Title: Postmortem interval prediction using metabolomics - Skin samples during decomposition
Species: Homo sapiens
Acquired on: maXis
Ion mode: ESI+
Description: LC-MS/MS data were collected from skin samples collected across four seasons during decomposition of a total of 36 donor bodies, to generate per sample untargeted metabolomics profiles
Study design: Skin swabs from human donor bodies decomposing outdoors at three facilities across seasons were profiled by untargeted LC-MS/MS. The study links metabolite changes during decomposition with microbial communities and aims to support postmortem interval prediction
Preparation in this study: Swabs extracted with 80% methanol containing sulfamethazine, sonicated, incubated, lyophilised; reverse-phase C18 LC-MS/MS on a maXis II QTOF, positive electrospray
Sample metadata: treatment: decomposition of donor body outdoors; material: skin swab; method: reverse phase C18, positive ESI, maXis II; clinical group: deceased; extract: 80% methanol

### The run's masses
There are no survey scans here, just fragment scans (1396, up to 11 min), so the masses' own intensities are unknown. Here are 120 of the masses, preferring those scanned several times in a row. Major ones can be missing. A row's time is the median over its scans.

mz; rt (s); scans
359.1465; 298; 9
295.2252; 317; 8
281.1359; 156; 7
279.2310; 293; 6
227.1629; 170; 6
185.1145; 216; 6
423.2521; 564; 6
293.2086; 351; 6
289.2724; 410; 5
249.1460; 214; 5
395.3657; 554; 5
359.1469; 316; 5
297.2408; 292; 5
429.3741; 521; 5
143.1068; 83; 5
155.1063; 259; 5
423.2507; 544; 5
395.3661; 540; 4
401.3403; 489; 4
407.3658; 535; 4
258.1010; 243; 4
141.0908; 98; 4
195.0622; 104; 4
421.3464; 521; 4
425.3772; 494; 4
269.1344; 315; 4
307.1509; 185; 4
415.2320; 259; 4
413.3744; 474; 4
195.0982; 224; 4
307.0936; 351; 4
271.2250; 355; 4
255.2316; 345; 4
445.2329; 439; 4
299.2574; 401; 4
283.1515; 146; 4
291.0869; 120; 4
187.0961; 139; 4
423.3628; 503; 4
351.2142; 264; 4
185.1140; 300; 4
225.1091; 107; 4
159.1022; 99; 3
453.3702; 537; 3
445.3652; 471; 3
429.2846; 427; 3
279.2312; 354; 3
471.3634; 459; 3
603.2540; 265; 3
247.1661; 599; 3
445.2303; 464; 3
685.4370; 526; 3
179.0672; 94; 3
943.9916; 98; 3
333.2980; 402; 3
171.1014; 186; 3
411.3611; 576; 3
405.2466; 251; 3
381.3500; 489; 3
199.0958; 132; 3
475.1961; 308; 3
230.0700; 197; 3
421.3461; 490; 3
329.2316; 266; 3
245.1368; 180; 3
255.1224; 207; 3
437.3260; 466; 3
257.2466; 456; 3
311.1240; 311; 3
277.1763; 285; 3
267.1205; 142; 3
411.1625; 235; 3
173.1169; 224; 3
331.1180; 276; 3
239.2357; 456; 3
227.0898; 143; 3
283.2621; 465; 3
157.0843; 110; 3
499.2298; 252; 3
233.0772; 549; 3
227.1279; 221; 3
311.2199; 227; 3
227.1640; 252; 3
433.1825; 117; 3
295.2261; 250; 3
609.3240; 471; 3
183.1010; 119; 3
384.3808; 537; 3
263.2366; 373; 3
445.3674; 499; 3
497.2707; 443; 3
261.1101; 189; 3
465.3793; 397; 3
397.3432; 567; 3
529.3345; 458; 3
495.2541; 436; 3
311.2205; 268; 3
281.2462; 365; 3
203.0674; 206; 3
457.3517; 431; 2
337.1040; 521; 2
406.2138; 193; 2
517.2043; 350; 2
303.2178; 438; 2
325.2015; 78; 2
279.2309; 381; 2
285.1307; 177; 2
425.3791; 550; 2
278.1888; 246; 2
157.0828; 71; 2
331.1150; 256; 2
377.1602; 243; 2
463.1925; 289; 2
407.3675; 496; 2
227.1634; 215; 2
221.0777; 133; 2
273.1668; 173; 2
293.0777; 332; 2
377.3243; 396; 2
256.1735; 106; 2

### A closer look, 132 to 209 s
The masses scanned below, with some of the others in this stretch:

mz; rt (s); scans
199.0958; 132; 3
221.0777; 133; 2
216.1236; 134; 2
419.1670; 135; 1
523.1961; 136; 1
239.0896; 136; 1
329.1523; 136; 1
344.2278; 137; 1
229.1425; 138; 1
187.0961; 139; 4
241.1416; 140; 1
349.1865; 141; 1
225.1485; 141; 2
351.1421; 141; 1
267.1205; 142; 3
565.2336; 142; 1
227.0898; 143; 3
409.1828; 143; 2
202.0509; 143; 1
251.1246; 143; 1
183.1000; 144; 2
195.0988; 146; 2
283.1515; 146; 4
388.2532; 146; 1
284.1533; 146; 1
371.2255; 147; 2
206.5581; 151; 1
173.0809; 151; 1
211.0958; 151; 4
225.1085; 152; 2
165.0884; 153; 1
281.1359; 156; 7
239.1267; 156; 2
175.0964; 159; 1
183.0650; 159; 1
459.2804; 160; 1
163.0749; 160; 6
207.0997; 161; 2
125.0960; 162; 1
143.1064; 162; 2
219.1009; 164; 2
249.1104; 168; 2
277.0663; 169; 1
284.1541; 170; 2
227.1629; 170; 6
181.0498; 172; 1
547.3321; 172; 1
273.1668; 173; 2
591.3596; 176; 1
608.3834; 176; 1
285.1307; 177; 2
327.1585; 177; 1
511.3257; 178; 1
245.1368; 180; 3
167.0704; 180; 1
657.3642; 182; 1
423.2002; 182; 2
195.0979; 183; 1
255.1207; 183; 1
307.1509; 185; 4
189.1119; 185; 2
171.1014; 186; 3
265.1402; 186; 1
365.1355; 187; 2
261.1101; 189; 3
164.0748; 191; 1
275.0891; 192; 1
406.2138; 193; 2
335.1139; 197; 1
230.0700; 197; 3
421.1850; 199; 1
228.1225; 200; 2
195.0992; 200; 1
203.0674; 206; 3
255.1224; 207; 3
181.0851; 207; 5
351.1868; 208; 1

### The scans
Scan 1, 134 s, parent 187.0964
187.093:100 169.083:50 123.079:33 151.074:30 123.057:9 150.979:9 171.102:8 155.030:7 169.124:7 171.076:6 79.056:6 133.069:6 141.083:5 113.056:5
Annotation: By mass alone: 79.056 C6H7+.

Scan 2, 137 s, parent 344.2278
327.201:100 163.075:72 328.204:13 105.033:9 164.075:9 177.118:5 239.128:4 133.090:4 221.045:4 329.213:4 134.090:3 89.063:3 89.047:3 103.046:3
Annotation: [M+NH4]+ of C14H30O8, probably heptaethylene glycol, OCCOCCOCCOCCOCCOCCOCCO. This scan alone may not settle the call.
Structure candidates for C14H30O8 [M+NH4]+, most likely first:
heptaethylene glycol, OCCOCCOCCOCCOCCOCCOCCO: 90%
not listed: 10%
Annotated peaks:
105.033: C7H5O+
163.075: C10H11O2+
327.201: C14H31O8+ loss of NH3

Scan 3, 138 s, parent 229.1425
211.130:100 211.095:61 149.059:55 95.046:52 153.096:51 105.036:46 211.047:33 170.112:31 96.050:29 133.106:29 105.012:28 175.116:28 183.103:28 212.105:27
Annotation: Ion formula probably C12H21O4+. Some main peaks are unassigned, so the spectrum may be mixed.

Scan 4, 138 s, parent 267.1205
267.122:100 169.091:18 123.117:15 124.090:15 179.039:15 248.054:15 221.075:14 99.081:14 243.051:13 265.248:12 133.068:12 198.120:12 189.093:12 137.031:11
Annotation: Ion formula probably C14H19O5+. This scan alone may not settle the call.

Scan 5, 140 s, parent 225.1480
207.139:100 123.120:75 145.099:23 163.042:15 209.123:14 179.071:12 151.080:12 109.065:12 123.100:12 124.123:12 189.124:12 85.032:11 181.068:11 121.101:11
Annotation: Mass differences fit H2O to 207.139.

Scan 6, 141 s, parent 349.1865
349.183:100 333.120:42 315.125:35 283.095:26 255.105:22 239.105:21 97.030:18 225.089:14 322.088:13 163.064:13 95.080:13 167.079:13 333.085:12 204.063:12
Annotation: Ion formula probably C14H30NaO8+. Another ion of the same compound would help confirm this. Some main peaks are unassigned, so the spectrum may be mixed.

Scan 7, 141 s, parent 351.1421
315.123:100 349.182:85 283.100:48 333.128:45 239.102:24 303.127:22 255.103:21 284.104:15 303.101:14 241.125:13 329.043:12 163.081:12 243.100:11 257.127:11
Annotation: Ion formula probably C18H23O7+.

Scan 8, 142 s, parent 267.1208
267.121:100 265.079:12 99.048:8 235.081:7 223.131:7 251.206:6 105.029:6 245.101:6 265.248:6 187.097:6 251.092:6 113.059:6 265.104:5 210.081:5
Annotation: Ion formula probably C14H19O5+. This scan alone may not settle the call.

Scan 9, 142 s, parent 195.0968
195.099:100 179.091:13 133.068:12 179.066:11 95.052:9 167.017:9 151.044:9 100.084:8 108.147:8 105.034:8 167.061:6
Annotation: Ion formula probably C9H16NaO3+. This scan alone may not settle the call.

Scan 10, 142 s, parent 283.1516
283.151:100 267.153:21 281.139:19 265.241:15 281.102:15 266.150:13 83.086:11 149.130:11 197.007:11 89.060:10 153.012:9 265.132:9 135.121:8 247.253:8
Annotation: Ion formula probably C15H23O5+. This scan alone may not settle the call.

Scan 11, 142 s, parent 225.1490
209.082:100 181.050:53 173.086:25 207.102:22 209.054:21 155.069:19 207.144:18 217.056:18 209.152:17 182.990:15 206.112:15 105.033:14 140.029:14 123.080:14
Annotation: Ion formula probably C13H21O3+. This scan alone may not settle the call. Some main peaks are unassigned, so the spectrum may be mixed.

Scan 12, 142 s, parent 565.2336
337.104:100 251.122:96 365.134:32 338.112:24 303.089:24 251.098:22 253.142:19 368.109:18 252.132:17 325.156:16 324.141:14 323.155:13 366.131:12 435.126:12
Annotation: Formula candidates: C22H37N4O13+ 0.08.

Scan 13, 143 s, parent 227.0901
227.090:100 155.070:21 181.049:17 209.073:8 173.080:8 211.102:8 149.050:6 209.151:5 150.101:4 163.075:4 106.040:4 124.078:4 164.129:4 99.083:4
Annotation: The ion is C11H15O5+. This scan alone may not settle the call.

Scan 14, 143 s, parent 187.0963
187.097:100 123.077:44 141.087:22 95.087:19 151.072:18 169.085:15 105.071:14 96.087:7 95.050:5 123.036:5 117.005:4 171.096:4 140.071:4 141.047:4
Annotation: The ion is C9H15O4+. This scan alone may not settle the call.

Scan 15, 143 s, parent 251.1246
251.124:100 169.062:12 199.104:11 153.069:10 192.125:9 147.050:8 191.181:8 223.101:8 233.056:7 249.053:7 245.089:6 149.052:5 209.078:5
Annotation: Ion formula probably C12H20NaO4+. Another ion of the same compound would help confirm this.

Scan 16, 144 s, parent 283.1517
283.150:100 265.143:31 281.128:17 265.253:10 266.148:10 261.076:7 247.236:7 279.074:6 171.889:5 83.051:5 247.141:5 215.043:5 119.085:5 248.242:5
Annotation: Mass differences fit H2O to 265.143. By mass alone: 83.051 C5H7O+.

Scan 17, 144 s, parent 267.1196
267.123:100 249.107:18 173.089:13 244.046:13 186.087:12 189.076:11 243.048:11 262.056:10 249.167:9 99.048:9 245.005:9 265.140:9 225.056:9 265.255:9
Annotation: Ion formula probably C14H19O5+. This scan alone may not settle the call.

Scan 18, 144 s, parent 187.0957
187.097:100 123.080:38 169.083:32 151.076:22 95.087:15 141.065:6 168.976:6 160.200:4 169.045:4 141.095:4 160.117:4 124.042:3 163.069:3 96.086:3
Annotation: C9H15O4+; most likely C9H14O4 as [M+H]+. No structure assigned. This scan alone may not settle the call.
Annotated peaks:
95.087: C7H11+ loss of C2H4O4
123.080: C8H11O+ loss of CH2O2 + H2O
151.076: C9H11O2+ loss of 2 H2O
187.097: precursor

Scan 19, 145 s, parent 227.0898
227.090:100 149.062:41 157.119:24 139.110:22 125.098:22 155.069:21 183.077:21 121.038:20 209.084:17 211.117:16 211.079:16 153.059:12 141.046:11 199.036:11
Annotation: The ion is C11H15O5+. This scan alone may not settle the call.

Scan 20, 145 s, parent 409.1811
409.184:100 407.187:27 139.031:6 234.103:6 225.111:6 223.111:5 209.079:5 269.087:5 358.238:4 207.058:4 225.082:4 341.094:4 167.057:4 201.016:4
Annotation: Ion formula probably C19H30NaO8+. Another ion of the same compound would help confirm this.

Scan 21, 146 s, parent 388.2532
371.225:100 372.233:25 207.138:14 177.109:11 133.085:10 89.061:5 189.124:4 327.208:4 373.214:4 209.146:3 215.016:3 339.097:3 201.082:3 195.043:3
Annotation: Ion formula probably C16H38NO9+. Another ion of the same compound would help confirm this.
Annotated peaks:
89.061: C4H9O2+
133.085: C6H13O3+
207.138: C13H19O2+
371.225: C16H35O9+ loss of NH3

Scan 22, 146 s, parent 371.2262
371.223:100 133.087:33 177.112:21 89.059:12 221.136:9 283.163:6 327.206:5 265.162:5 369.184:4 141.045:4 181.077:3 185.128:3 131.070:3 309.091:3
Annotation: The ion is C16H35O9+.
Annotated peaks:
89.059: C4H9O2+
131.070: C6H11O3+
133.087: C6H13O3+
177.112: C8H17O4+
221.136: C10H21O5+
265.162: C12H25O6+

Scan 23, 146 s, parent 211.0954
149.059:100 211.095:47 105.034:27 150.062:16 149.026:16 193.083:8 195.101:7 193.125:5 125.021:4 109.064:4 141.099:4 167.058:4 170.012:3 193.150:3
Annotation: [M+H]+ of C11H14O4, probably 2-(2-Hydroxyethoxy)ethyl benzoate, O=C(OCCOCCO)c1ccccc1. This scan alone may not settle the call.
Structure candidates for C11H14O4 [M+H]+, most likely first:
2-(2-Hydroxyethoxy)ethyl benzoate, O=C(OCCOCCO)c1ccccc1: 77%
not listed: 23%
Annotated peaks:
105.034: C7H5O+ benzoyl
109.064: C7H9O+
149.059: C9H9O2+ loss of C2H6O2
211.095: precursor

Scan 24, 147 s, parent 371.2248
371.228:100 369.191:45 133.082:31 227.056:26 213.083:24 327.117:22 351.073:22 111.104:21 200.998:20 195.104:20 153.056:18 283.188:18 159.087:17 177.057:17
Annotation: Ion formula probably C16H35O9+. This scan alone may not settle the call. Some main peaks are unassigned, so the spectrum may be mixed.

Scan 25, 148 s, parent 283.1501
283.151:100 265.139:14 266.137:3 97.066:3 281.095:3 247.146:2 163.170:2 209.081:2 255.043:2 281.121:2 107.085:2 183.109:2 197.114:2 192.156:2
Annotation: Mass differences fit H2O to 265.139. By mass alone: 97.066 C6H9O+. Formula candidates: C10H23N2O7+ 0.16.

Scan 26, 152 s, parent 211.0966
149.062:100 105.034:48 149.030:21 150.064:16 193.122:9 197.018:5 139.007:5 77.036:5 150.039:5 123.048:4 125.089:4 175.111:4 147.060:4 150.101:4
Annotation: The ion is C11H15O4+. This scan alone may not settle the call. Some main peaks are unassigned, so the spectrum may be mixed.

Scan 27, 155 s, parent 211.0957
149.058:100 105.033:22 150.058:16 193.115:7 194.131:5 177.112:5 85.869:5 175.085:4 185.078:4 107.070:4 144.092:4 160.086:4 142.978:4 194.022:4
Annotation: The ion is C11H15O4+. This scan alone may not settle the call. Some main peaks are unassigned, so the spectrum may be mixed.

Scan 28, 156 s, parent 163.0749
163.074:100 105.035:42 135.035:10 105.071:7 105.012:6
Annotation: C10H11O2+; most likely C10H10O2 as [M+H]+. No structure assigned.
Structure candidates for C10H10O2 [M+H]+, most likely first:
Benzoylacetone, CC(=O)CC(=O)c1ccccc1: 7%
Allyl benzoate, C=CCOC(=O)c1ccccc1: 7%
[6-(2-methoxyethenyl)cyclohexa-2,4-dien-1-ylidene]methanone, COC=CC1C=CC=CC1=C=O: 7%
1-(7-methoxycyclohepta-1,3,4,6-tetraen-1-yl)ethanone, COC1=CC=C=CC=C1C(C)=O: 5%
1-hexa-1,3,5-triynoxybutan-2-ol, C#CC#CC#COCC(O)CC: 4%
not listed: 70%
Annotated peaks:
105.035: C7H5O+ loss of C3H6O
105.071: C8H9+ loss of C2H2O2
163.074: precursor

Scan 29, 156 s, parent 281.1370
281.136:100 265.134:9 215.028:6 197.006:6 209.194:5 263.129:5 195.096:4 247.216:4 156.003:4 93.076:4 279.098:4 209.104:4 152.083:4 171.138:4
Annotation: Ion formula probably C13H22NaO5+. Another ion of the same compound would help confirm this.

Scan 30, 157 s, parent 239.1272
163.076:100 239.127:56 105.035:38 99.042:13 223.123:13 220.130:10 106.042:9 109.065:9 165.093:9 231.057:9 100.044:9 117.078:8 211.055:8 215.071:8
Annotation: Ion formula probably C13H19O4+.
Annotated peaks:
99.042: C5H7O2+
105.035: C7H5O+
109.065: C7H9O+
163.076: C10H11O2+ loss of C3H8O2
239.127: precursor

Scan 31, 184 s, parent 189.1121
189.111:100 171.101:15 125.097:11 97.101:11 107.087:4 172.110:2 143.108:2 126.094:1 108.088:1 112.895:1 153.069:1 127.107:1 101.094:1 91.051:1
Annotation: [M+H]+ of Azelaic acid (C9H16O4); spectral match. O=C(O)CCCCCCCC(=O)O Lipid shorthand: FA 9:1;O2.
Annotated peaks:
97.101: C7H13+ loss of C2H4O4
107.087: C8H11+
125.097: C8H13O+ loss of CH2O2 + H2O
143.108: C8H15O2+ loss of CH2O2
171.101: C9H15O3+ loss of H2O
189.111: precursor

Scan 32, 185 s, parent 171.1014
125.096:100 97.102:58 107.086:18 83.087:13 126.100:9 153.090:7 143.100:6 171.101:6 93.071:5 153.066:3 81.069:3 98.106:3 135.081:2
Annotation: Comes out with scan 31, and the two masses fit one molecule, C9H16O4, as [M+H]+ there and [M+H-H2O]+ here. That would make the ion C9H15O3+.
Annotated peaks:
83.087: C6H11+ loss of C3H4O3
93.071: C7H9+ loss of C2H6O3
97.102: C7H13+ loss of C2H2O3
107.086: C8H11+ loss of CH2O2 + H2O
125.096: C8H13O+ loss of CH2O2
153.090: C9H13O2+ loss of H2O
171.101: precursor

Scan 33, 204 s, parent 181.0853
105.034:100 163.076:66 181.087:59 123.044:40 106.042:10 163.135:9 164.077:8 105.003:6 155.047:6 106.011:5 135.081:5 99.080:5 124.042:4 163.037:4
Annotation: C10H13O3+; most likely C10H12O3 as [M+H]+. No structure assigned.
Structure candidates for C10H12O3 [M+H]+, most likely first:
2-hydroxypropyl benzoate, CC(O)COC(=O)c1ccccc1: 11%
3-hydroxypropyl benzoate, O=C(OCCCO)c1ccccc1: 7%
not listed: 82%
Annotated peaks:
99.080: C6H11O+ loss of C4H2O2
105.034: C7H5O+ loss of C3H8O2
123.044: C7H7O2+ loss of C3H6O
135.081: C9H11O+ loss of CH2O2
163.076: C10H11O2+ loss of H2O
181.087: precursor

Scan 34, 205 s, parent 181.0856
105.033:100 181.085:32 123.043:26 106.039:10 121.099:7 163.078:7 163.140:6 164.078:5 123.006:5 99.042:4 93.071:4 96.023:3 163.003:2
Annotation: C10H13O3+; most likely C10H12O3 as [M+H]+. No structure assigned.
Structure candidates for C10H12O3 [M+H]+, most likely first:
3-hydroxypropyl benzoate, O=C(OCCCO)c1ccccc1: 42%
2-hydroxypropyl benzoate, CC(O)COC(=O)c1ccccc1: 12%
2-phenyl-1,3-dioxan-2-ol, OC1(c2ccccc2)OCCCO1: 5%
not listed: 41%
Annotated peaks:
105.033: C7H5O+ loss of C3H8O2
123.043: C7H7O2+ loss of C3H6O
181.085: precursor

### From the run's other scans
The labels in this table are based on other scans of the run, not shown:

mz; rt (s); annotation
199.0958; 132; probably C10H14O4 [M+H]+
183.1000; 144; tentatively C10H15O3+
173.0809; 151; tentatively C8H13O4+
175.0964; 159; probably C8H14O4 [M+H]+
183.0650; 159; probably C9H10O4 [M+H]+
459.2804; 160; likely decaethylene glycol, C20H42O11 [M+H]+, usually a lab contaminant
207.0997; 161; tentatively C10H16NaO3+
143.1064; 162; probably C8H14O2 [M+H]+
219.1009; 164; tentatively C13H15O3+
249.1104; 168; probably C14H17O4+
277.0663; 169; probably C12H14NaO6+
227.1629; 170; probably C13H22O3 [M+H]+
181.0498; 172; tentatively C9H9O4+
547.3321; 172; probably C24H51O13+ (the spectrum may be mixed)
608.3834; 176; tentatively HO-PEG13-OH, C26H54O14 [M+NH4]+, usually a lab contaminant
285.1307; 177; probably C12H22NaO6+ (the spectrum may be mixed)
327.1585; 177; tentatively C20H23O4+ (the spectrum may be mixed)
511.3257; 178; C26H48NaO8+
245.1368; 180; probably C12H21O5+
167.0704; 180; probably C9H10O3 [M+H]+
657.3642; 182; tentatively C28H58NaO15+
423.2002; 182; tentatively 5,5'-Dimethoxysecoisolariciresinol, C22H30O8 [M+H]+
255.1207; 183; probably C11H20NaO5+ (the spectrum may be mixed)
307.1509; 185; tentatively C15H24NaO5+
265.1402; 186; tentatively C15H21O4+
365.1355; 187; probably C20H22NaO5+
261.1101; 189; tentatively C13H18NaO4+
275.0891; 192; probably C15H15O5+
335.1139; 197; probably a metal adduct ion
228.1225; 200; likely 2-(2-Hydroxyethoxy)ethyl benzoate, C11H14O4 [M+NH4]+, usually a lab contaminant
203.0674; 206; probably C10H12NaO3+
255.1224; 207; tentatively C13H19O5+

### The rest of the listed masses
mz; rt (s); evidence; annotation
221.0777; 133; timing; probably [M+Na]+ of the molecule that gives 199.0958 (C10H14O4)
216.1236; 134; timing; probably [M+NH4]+ of the molecule that gives 199.0958 (C10H14O4)
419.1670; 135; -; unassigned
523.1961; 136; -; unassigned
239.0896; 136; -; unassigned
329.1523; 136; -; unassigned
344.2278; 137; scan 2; likely heptaethylene glycol, C14H30O8 [M+NH4]+, usually a lab contaminant
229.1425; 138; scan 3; tentatively C12H21O4+ (the spectrum may be mixed)
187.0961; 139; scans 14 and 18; probably C9H14O4 [M+H]+
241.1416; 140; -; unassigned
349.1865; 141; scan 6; tentatively C14H30NaO8+ (the spectrum may be mixed)
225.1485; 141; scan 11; tentatively C13H21O3+ (the spectrum may be mixed)
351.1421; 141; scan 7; tentatively C18H23O7+
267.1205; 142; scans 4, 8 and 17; tentatively C14H19O5+
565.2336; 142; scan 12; unassigned
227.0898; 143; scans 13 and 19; probably C11H15O5+
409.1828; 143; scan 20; tentatively C19H30NaO8+
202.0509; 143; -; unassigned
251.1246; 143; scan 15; tentatively C12H20NaO4+
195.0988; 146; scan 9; tentatively C9H16NaO3+
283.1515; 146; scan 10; tentatively C15H23O5+
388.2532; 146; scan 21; tentatively C16H38NO9+, in a PEG-type series, so probably a contaminant
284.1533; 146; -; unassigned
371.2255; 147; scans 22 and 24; C16H35O9+
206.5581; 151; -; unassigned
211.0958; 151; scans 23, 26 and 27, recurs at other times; likely 2-(2-Hydroxyethoxy)ethyl benzoate, C11H14O4 [M+H]+, usually a lab contaminant (perhaps background, or a peak's tail)
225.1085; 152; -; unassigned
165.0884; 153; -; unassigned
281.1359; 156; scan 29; tentatively C13H22NaO5+
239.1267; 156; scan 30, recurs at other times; tentatively C13H19O4+ (perhaps background, or a peak's tail)
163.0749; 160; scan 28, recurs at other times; probably C10H10O2 [M+H]+ (perhaps background, or a peak's tail)
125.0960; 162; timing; probably [M+H-H2O]+ of the molecule that gives 143.1064 (C8H14O2)
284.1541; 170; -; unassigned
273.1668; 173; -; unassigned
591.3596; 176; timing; probably [M+H]+ of the molecule that gives 608.3834 (tentatively HO-PEG13-OH), usually a lab contaminant
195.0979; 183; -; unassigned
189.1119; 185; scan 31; putatively Azelaic acid, C9H16O4 [M+H]+
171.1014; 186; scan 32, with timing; probably [M+H-H2O]+ of the molecule that gives 189.1119 (putatively Azelaic acid)
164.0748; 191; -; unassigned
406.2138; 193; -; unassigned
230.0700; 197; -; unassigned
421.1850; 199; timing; probably [2M+H]+ of the molecule that gives 228.1225 (likely 2-(2-Hydroxyethoxy)ethyl benzoate), usually a lab contaminant
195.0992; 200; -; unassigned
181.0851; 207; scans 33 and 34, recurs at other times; probably C10H12O3 [M+H]+ (perhaps background, or a peak's tail)
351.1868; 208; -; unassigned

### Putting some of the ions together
- At 132 s, 3 masses probably come from one molecule, C10H14O4: 199.0958 [M+H]+, 221.0777 [M+Na]+ and 216.1236 [M+NH4]+.
- At 162 s, 2 masses probably come from one molecule, C8H14O2: 143.1064 [M+H]+ and 125.0960 [M+H-H2O]+.
- At 176 s, 2 masses probably come from one molecule, tentatively HO-PEG13-OH (C26H54O14), usually a lab contaminant: 608.3834 [M+NH4]+ and 591.3596 [M+H]+.
- At 185 s, 2 masses probably come from one molecule, putatively Azelaic acid (C9H16O4): 189.1119 [M+H]+ and 171.1014 [M+H-H2O]+.
- At 200 s, 2 masses probably come from one molecule, likely 2-(2-Hydroxyethoxy)ethyl benzoate (C11H14O4), usually a lab contaminant: 228.1225 [M+NH4]+ and 421.1850 [2M+H]+.